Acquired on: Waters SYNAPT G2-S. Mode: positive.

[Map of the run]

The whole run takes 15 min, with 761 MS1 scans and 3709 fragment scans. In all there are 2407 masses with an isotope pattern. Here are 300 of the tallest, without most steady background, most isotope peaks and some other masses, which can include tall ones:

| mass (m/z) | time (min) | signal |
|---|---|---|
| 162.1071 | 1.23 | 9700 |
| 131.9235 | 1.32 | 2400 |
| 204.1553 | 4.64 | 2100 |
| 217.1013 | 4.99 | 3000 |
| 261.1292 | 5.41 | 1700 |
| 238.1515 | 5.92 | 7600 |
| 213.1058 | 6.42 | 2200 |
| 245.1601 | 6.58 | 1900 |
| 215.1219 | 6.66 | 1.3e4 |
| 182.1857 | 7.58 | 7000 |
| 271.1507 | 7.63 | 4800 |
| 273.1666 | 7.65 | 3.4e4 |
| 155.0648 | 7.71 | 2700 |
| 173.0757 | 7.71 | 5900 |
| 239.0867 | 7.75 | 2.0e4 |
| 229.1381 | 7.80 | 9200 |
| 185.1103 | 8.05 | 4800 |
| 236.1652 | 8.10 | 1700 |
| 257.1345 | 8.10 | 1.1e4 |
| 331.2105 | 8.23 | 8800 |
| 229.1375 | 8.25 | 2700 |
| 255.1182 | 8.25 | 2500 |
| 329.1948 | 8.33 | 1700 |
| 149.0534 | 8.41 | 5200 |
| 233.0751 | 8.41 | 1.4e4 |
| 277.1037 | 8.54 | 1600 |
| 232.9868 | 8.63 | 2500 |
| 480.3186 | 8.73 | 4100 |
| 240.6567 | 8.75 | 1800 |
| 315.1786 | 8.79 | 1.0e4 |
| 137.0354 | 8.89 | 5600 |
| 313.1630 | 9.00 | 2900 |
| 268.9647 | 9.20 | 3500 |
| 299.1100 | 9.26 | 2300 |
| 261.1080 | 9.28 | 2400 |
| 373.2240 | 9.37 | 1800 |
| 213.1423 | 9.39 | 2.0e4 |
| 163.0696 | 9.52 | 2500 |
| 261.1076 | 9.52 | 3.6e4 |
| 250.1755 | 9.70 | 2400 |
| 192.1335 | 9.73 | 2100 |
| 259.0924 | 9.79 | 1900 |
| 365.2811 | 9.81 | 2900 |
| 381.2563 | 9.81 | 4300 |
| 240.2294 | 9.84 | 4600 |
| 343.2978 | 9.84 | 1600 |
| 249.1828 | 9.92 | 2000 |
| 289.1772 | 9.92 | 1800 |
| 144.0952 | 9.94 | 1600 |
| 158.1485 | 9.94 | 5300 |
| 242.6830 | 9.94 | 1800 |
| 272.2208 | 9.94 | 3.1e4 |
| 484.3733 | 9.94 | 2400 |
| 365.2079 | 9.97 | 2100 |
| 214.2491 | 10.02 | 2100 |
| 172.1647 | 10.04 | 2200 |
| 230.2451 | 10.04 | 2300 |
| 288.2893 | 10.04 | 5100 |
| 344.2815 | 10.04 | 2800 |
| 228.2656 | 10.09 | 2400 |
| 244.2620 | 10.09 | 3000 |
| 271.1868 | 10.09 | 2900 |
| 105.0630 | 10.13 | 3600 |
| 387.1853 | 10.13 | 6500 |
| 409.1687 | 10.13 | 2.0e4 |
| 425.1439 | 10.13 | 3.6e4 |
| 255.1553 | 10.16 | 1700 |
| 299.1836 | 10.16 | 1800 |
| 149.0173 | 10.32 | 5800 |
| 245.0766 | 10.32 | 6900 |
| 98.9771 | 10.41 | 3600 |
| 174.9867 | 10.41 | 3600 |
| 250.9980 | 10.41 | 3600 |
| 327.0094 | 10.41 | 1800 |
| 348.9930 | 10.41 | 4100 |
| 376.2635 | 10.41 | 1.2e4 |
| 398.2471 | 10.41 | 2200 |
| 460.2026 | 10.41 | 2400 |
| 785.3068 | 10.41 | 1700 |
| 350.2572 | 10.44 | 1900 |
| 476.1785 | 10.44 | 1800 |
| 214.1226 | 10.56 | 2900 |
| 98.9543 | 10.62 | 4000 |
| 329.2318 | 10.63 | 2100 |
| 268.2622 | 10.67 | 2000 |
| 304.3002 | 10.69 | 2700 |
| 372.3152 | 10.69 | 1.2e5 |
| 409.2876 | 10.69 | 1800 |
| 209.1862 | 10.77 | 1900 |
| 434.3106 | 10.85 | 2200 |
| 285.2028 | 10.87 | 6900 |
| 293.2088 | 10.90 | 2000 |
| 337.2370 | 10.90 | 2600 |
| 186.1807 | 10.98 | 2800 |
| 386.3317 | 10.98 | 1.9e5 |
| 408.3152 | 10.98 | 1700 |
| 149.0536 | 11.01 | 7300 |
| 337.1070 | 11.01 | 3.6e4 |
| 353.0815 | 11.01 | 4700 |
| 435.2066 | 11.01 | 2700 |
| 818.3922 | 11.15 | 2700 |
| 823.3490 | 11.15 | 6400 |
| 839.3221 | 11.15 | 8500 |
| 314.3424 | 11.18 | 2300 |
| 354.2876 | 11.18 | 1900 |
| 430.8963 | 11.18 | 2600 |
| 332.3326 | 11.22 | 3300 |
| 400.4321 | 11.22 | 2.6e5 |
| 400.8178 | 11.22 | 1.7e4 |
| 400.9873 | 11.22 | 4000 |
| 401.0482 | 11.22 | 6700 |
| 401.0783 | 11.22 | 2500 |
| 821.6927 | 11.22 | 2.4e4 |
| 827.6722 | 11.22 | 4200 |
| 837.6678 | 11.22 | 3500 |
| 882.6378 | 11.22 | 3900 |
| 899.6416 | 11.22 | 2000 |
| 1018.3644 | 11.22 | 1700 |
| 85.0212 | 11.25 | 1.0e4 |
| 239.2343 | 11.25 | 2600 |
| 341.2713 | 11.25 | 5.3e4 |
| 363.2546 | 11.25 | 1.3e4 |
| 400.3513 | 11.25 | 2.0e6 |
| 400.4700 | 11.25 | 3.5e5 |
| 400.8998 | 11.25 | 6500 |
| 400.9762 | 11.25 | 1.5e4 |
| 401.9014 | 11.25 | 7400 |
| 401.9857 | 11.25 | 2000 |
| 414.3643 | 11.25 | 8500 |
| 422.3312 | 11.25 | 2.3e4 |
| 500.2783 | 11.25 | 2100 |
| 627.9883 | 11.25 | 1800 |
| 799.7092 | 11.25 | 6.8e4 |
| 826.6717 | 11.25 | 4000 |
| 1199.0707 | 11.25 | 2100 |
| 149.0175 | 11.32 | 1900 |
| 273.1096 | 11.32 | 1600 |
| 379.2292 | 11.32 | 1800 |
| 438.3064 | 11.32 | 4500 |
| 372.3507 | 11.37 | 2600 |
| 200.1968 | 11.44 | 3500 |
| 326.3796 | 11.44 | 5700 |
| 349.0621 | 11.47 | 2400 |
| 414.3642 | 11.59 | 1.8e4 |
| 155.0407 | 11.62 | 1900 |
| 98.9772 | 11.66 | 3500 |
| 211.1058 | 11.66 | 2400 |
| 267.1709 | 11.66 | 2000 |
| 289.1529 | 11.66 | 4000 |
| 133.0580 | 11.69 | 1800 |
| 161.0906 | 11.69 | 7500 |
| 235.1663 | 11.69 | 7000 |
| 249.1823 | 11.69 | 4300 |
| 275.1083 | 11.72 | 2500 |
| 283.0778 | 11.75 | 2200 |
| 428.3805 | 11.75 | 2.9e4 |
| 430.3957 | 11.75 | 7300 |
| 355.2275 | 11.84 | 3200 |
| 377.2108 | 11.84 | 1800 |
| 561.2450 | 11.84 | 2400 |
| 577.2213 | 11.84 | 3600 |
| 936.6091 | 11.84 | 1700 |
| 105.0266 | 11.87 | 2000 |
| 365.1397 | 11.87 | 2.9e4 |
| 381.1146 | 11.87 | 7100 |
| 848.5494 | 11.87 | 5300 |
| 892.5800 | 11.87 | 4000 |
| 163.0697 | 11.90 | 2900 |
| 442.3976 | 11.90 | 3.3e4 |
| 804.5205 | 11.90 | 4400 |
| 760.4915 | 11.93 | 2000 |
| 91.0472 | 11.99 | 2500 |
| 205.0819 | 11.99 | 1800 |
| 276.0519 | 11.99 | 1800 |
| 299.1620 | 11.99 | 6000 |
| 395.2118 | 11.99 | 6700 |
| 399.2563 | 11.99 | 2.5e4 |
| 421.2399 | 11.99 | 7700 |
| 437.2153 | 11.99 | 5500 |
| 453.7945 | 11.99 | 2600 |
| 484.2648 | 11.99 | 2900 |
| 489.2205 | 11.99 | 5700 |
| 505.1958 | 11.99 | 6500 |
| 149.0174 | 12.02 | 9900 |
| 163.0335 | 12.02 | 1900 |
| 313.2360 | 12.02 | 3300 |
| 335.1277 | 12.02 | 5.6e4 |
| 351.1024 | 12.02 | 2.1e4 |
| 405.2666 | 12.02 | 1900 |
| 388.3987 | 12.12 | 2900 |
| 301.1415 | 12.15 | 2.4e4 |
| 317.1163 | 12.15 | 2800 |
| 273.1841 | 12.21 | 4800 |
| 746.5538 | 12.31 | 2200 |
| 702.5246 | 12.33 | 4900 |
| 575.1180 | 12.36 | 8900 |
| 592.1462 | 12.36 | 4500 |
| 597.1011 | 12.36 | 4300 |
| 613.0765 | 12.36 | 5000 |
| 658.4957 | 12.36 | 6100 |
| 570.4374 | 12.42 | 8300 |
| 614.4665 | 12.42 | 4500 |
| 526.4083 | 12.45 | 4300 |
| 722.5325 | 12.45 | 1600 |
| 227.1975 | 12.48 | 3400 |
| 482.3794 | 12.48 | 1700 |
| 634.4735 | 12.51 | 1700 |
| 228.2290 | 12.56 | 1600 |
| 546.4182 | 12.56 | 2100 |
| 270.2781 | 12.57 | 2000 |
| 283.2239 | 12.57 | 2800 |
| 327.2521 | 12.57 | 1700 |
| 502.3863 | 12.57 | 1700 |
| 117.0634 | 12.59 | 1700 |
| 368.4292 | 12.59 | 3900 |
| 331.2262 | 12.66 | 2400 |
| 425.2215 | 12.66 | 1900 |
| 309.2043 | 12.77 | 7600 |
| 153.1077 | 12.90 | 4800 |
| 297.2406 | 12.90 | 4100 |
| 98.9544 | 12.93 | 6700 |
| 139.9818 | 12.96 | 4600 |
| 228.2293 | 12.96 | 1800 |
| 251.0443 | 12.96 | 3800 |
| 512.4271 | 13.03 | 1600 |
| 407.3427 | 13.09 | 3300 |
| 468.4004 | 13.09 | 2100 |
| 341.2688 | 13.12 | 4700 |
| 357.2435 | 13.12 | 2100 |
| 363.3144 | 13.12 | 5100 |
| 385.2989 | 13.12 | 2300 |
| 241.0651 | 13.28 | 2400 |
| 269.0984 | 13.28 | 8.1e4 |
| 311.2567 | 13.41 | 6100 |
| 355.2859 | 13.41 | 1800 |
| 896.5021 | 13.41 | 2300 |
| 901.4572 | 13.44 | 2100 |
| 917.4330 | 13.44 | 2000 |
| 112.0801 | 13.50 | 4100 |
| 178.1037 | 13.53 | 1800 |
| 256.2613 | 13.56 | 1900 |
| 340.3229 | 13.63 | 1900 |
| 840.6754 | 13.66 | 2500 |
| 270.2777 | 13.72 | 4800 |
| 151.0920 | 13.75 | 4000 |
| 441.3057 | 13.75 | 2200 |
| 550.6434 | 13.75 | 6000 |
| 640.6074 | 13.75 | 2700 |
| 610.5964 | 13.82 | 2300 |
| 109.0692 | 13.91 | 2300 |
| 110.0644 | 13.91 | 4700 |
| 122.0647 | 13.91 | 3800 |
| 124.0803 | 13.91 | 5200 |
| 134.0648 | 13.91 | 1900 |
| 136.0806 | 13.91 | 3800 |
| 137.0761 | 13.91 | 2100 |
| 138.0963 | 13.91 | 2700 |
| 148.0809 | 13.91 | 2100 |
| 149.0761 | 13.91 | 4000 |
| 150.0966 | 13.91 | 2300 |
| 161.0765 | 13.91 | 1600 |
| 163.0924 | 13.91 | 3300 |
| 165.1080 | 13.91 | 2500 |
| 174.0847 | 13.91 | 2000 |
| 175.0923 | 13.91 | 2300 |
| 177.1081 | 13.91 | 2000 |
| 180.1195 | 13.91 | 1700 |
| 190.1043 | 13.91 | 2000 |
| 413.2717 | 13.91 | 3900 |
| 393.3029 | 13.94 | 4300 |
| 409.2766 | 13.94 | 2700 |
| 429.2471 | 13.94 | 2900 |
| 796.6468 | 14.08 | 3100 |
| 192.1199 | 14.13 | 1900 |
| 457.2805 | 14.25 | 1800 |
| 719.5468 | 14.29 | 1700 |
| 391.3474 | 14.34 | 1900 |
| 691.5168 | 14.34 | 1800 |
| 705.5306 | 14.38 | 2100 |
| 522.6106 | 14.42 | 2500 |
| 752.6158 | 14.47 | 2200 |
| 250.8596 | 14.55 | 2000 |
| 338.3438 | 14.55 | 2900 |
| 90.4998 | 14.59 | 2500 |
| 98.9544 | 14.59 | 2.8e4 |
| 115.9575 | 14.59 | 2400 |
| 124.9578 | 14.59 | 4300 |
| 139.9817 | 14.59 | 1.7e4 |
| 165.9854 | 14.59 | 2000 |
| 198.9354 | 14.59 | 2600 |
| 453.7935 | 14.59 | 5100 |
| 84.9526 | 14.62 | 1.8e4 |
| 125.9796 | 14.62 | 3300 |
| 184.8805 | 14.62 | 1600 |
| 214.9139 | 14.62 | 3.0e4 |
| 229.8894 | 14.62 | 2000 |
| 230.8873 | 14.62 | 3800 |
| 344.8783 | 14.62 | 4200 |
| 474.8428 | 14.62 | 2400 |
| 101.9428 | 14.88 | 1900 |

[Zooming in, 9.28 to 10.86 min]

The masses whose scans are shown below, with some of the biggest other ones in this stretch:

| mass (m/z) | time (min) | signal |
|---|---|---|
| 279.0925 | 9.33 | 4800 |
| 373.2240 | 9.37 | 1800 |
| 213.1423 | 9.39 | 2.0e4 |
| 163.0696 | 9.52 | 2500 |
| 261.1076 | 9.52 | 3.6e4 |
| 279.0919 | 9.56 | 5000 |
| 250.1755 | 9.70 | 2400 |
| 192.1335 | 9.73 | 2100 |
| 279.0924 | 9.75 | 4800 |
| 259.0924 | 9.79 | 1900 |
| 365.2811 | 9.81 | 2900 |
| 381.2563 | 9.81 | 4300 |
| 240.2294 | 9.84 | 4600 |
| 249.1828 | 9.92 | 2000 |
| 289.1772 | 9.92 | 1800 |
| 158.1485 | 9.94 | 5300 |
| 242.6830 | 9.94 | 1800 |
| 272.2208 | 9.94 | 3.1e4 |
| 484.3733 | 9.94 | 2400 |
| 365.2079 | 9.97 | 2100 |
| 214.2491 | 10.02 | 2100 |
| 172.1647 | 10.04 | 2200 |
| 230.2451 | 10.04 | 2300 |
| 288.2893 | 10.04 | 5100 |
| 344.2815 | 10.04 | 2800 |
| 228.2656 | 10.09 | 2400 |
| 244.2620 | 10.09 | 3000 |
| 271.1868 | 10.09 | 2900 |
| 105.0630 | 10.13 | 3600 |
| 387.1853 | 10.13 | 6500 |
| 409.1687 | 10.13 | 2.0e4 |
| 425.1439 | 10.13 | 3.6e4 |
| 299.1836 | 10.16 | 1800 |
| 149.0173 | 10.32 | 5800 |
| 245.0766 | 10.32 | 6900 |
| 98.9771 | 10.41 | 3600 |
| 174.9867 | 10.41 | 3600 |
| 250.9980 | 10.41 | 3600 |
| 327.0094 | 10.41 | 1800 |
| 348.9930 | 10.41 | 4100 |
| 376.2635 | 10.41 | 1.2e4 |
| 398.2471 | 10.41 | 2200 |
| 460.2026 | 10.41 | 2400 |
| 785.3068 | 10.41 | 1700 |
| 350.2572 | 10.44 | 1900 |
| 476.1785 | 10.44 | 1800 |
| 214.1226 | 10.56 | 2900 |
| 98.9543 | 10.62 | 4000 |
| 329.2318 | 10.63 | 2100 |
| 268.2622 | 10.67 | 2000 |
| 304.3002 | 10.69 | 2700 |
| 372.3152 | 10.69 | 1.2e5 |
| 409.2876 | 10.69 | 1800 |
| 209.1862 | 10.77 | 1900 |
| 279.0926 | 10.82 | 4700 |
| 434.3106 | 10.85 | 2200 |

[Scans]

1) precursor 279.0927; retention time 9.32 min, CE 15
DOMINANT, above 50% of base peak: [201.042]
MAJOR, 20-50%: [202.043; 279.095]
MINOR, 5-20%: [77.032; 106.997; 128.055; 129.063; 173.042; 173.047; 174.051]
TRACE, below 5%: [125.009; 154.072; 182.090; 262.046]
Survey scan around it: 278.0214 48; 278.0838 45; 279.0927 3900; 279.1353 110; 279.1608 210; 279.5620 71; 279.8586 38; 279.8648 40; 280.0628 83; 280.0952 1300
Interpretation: Ion formula C18H16OP+; adduct and structure open. A better scan would help confirm this. Some main peaks are unassigned, so the spectrum may be mixed.

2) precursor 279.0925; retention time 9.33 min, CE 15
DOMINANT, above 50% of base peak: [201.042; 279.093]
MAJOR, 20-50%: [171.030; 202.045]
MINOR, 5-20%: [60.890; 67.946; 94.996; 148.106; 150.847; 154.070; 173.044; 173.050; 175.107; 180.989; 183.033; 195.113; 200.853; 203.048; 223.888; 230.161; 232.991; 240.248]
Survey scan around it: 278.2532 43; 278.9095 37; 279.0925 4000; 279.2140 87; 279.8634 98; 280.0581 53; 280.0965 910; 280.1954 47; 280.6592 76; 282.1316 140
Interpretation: Ion formula C18H16OP+; adduct and structure open. Some main peaks are unassigned, so the spectrum may be mixed.

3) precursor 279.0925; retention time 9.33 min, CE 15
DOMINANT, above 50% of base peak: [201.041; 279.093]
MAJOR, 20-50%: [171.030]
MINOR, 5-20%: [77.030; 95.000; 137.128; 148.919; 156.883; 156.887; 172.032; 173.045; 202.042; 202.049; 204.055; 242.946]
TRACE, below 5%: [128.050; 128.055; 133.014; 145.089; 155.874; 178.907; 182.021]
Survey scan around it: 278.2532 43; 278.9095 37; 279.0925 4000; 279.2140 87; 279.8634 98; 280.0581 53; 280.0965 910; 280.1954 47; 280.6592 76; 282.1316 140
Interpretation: Ion formula C18H16OP+; adduct and structure open. Some main peaks are unassigned, so the spectrum may be mixed.

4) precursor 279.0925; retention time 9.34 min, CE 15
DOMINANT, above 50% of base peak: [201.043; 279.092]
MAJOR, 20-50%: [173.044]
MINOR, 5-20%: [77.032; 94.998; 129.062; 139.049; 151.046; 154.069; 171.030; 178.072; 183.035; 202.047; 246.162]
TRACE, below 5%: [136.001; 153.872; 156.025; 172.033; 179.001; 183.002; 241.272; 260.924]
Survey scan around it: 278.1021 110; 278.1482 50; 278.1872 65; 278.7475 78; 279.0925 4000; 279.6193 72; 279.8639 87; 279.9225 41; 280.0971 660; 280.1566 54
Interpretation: Ion formula C18H16OP+; adduct and structure open. Some main peaks are unassigned, so the spectrum may be mixed.

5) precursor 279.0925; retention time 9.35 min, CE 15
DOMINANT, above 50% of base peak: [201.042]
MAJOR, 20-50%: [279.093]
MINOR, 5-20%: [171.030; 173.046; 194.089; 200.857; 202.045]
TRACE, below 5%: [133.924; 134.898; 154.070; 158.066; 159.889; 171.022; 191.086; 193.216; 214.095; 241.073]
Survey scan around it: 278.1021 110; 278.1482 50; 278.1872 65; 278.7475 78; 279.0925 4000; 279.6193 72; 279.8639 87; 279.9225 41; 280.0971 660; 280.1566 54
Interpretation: Ion formula C18H16OP+; adduct and structure open. A better scan would help confirm this. Some main peaks are unassigned, so the spectrum may be mixed.

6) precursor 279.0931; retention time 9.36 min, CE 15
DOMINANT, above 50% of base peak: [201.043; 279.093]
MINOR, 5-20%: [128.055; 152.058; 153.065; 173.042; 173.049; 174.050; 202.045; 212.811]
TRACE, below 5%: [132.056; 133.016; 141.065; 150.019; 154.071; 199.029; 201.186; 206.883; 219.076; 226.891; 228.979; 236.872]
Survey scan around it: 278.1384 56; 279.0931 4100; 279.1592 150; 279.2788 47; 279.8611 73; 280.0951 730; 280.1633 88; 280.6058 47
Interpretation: [M+H]+ of C18H15OP; best candidate, uncertain: Triphenylphosphine oxide, O=P(c1ccccc1)(c1ccccc1)c1ccccc1. Some main peaks are unassigned, so the spectrum may be mixed.

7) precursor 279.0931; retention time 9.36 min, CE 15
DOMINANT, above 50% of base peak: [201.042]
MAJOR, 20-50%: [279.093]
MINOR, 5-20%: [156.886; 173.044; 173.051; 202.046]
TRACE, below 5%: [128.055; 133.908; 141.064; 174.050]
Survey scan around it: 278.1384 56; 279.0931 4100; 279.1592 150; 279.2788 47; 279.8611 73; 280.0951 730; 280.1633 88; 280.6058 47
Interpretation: Likely Triphenylphosphine oxide, O=P(c1ccccc1)(c1ccccc1)c1ccccc1 (C18H15OP, [M+H]+). Some main peaks are unassigned, so the spectrum may be mixed.

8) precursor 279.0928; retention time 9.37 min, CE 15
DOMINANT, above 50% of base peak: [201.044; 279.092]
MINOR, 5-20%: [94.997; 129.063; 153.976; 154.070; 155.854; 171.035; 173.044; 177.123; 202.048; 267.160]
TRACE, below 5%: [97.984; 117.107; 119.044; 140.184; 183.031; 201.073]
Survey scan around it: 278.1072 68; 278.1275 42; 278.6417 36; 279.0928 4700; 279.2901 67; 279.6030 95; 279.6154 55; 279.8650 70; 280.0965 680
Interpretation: Neutral losses: C6H6 to 201.044. [M+H]+ of C18H15OP; best candidate, uncertain: Triphenylphosphine oxide, O=P(c1ccccc1)(c1ccccc1)c1ccccc1. Estimated probability 0.62. Class: Benzene and substituted derivatives.
Ranked candidates for C18H15OP [M+H]+: 0.62 Triphenylphosphine oxide, O=P(c1ccccc1)(c1ccccc1)c1ccccc1; 0.38 something else

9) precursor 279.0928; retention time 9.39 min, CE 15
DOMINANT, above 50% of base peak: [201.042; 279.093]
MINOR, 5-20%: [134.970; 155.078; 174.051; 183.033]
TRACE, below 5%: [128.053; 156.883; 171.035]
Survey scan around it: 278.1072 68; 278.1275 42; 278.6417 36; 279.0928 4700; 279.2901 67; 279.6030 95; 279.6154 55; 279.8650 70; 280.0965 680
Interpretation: [M+H]+ of C18H15OP; best candidate, uncertain: Triphenylphosphine oxide, O=P(c1ccccc1)(c1ccccc1)c1ccccc1. Some main peaks are unassigned, so the spectrum may be mixed.

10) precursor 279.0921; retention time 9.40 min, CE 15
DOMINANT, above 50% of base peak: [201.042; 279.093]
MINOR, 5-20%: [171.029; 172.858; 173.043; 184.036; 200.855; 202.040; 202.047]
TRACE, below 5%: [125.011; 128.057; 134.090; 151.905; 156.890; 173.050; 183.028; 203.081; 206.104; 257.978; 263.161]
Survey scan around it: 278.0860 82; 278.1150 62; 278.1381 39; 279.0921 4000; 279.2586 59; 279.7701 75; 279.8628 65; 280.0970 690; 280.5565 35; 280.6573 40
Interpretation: Likely Triphenylphosphine oxide, O=P(c1ccccc1)(c1ccccc1)c1ccccc1 (C18H15OP, [M+H]+). Some main peaks are unassigned, so the spectrum may be mixed.

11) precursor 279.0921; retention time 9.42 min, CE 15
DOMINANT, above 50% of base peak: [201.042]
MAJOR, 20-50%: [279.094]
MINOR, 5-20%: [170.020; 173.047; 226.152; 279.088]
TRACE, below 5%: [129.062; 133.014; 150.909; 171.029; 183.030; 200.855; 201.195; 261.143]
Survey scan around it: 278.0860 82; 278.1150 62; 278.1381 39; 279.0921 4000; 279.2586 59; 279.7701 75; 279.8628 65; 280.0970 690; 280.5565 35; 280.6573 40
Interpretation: [M+H]+ of C18H15OP; best candidate, uncertain: Triphenylphosphine oxide, O=P(c1ccccc1)(c1ccccc1)c1ccccc1. Some main peaks are unassigned, so the spectrum may be mixed.

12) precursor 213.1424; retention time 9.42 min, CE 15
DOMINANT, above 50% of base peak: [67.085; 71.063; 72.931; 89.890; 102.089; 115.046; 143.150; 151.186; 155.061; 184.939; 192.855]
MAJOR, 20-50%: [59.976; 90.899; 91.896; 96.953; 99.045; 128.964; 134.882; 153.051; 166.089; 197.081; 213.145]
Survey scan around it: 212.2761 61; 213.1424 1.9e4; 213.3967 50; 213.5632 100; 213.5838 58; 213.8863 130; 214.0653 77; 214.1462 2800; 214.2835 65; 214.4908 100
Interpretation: Neutral losses: C6H10O4 to 67.085. Formula: undetermined. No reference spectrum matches.

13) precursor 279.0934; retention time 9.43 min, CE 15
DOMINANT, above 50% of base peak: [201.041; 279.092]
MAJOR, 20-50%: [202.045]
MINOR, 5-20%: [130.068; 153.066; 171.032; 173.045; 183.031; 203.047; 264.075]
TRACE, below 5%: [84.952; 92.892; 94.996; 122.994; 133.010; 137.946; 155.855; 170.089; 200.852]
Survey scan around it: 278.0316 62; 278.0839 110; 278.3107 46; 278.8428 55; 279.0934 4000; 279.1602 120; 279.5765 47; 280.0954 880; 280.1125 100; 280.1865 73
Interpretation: Likely Triphenylphosphine oxide, O=P(c1ccccc1)(c1ccccc1)c1ccccc1 (C18H15OP, [M+H]+). Some main peaks are unassigned, so the spectrum may be mixed.

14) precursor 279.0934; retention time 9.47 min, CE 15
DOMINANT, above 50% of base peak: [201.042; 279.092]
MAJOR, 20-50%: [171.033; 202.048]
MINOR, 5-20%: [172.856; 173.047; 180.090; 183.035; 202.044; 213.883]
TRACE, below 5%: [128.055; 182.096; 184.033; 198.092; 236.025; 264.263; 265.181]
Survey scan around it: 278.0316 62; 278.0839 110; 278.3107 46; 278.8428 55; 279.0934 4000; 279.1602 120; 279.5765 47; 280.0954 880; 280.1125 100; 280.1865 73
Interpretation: Likely Triphenylphosphine oxide, O=P(c1ccccc1)(c1ccccc1)c1ccccc1 (C18H15OP, [M+H]+). Some main peaks are unassigned, so the spectrum may be mixed.

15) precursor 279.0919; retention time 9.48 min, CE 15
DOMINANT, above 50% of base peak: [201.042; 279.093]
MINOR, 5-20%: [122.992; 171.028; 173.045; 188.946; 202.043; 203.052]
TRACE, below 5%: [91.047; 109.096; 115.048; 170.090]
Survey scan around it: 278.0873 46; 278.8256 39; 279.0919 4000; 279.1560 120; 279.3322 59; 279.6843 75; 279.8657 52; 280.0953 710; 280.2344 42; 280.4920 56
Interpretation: Likely Triphenylphosphine oxide, O=P(c1ccccc1)(c1ccccc1)c1ccccc1 (C18H15OP, [M+H]+). Some main peaks are unassigned, so the spectrum may be mixed.

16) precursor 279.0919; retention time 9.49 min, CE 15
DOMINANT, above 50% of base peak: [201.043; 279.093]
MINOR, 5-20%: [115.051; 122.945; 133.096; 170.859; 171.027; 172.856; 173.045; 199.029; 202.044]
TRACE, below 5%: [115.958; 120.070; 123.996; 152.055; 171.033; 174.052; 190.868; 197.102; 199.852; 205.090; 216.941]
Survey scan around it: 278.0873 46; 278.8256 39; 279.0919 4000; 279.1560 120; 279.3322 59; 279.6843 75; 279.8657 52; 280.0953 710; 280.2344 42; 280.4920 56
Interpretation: Neutral losses: C6H6 to 201.043. [M+H]+ of C18H15OP; best candidate, uncertain: Triphenylphosphine oxide, O=P(c1ccccc1)(c1ccccc1)c1ccccc1. Estimated probability 0.69. Class: Benzene and substituted derivatives.
Ranked candidates for C18H15OP [M+H]+: 0.69 Triphenylphosphine oxide, O=P(c1ccccc1)(c1ccccc1)c1ccccc1; 0.31 something else

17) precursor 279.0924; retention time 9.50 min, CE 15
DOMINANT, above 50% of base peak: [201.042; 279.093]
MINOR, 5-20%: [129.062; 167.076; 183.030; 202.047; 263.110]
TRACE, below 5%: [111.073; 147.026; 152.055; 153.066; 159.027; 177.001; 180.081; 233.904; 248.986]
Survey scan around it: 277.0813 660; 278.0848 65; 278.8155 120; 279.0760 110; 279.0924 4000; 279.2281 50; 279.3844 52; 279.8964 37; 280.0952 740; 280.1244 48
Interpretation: [M+H]+ of C18H15OP; best candidate, uncertain: Triphenylphosphine oxide, O=P(c1ccccc1)(c1ccccc1)c1ccccc1. Some main peaks are unassigned, so the spectrum may be mixed.

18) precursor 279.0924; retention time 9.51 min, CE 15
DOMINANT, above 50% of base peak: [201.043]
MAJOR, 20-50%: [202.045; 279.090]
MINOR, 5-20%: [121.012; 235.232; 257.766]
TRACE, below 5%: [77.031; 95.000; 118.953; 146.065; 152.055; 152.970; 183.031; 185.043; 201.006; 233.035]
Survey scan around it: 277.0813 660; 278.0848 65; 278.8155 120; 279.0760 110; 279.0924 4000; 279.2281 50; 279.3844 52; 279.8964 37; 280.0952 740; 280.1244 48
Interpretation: Neutral losses: C6H6 to 201.043. [M+H]+ of C18H15OP; best candidate, uncertain: Triphenylphosphine oxide, O=P(c1ccccc1)(c1ccccc1)c1ccccc1. Some main peaks are unassigned, so the spectrum may be mixed.

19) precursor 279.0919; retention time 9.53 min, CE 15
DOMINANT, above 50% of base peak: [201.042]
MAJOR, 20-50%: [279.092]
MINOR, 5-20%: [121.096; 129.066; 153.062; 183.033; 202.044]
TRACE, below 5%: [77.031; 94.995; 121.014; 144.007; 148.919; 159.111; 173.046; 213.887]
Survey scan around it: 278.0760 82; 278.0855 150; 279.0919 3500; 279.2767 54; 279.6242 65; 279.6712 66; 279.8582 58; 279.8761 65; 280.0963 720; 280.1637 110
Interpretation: Ion formula C18H16OP+; adduct and structure open. A better scan would help confirm this. Some main peaks are unassigned, so the spectrum may be mixed.

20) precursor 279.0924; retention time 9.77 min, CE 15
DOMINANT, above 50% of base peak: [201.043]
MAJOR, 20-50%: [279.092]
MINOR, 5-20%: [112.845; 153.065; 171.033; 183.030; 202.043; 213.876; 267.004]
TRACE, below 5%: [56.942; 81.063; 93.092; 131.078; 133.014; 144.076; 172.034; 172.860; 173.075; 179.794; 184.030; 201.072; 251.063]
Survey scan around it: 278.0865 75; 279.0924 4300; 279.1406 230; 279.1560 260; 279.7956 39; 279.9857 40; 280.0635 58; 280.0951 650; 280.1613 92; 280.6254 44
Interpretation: Neutral losses: C6H6 to 201.043. Ion formula C18H16OP+; adduct and structure open. Some main peaks are unassigned, so the spectrum may be mixed.

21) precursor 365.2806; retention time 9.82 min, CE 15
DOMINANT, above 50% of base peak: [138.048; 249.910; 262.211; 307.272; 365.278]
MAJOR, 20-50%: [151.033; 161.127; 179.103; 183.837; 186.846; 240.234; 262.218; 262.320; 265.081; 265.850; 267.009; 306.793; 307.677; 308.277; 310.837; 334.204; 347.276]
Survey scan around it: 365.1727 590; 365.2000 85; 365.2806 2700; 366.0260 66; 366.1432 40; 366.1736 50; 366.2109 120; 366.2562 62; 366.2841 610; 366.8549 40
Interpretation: Ion formula C19H38N2NaO3+; adduct and structure open. Another ion of the same compound would help confirm this. Some main peaks are unassigned, so the spectrum may be mixed.

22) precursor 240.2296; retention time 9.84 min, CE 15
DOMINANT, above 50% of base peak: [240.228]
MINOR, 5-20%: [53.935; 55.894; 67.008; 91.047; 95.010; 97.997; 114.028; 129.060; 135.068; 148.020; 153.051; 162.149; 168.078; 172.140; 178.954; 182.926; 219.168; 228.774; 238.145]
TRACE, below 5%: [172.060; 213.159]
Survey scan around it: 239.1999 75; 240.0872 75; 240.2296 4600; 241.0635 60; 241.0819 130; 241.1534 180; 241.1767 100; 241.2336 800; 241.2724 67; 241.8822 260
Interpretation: Ion formula C15H30NO+; adduct and structure open. May be an in-source fragment.

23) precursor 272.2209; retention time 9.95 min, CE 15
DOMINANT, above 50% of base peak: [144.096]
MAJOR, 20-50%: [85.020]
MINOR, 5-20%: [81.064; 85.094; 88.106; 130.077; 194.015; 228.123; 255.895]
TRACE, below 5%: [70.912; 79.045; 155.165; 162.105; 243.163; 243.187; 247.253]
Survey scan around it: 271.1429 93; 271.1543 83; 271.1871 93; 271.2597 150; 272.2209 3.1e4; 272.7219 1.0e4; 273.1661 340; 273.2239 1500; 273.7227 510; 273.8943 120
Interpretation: Reads as multiply charged ion. Another ion of the same compound would help confirm this. Estimated probability 0.90.

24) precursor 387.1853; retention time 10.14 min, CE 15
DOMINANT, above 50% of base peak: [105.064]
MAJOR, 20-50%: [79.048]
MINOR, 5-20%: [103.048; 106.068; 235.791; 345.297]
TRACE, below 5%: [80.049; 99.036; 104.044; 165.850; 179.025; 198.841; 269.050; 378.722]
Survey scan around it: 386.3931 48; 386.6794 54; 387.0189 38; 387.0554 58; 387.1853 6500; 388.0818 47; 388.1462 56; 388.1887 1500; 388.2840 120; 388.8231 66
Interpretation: Formula: undetermined. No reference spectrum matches.

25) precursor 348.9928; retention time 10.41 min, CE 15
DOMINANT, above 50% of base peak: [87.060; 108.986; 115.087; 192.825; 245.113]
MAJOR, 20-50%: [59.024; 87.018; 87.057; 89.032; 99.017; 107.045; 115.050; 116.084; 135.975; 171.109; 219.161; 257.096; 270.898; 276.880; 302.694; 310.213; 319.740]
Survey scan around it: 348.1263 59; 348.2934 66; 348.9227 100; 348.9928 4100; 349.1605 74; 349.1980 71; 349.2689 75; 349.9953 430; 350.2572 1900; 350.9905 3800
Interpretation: Formula: undetermined. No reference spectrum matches.

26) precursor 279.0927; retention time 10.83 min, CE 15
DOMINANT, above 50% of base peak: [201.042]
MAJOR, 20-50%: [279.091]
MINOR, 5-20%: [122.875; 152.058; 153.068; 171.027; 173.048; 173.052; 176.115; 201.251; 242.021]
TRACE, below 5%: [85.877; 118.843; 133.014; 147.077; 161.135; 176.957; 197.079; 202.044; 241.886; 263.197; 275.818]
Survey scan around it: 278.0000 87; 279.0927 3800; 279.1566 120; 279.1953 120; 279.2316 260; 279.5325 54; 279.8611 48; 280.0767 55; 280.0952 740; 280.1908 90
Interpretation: Ion formula C18H16OP+; adduct and structure open. Some main peaks are unassigned, so the spectrum may be mixed.

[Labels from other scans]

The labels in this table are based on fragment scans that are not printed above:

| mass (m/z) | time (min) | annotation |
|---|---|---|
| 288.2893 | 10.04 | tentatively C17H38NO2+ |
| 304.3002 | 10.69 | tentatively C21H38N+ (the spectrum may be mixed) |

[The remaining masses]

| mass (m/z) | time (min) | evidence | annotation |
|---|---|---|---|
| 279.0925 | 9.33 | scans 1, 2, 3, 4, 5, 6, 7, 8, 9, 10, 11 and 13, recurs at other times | likely Triphenylphosphine oxide, C18H15OP [M+H]+ (the spectrum may be mixed), usually a lab contaminant (perhaps background, or a peak's tail) |
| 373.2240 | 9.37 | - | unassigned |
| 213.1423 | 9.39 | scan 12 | unassigned |
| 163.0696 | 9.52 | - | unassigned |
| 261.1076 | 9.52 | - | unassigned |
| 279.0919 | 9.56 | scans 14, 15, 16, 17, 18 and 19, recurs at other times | likely Triphenylphosphine oxide, C18H15OP [M+H]+ (the spectrum may be mixed), usually a lab contaminant (perhaps background, or a peak's tail) |
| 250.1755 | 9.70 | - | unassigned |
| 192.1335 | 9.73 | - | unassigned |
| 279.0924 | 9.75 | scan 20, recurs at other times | probably C18H16OP+ (the spectrum may be mixed) (perhaps background, or a peak's tail) |
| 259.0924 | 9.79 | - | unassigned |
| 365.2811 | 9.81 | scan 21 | probably C19H38N2NaO3+ (the spectrum may be mixed) |
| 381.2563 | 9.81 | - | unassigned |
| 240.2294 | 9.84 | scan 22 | probably C15H30NO+ |
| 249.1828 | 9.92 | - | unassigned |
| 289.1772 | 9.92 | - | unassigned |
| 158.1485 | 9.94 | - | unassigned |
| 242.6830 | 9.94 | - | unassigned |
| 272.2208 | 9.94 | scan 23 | probably a multiply charged ion |
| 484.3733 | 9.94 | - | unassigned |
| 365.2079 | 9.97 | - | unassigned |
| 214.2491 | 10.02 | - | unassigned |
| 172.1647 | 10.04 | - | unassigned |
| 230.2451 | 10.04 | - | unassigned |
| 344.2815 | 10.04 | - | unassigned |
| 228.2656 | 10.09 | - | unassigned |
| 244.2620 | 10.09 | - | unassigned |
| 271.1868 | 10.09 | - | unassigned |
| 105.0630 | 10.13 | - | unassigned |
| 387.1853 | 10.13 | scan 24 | unassigned |
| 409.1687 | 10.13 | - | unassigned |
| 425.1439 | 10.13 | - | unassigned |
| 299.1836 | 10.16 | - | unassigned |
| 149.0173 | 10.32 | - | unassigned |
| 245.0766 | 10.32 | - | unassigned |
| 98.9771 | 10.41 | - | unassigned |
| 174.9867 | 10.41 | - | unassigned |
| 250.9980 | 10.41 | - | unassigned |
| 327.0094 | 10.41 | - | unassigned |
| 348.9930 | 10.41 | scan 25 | unassigned |
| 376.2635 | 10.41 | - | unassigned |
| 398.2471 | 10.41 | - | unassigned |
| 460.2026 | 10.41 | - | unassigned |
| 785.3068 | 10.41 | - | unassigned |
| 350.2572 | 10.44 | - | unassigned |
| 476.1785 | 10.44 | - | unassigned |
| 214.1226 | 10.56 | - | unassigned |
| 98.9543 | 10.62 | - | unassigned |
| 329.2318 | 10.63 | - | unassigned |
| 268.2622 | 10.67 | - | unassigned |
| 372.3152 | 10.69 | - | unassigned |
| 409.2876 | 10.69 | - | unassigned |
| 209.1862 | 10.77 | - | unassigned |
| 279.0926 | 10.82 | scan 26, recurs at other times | probably C18H16OP+ (the spectrum may be mixed) (perhaps background, or a peak's tail) |
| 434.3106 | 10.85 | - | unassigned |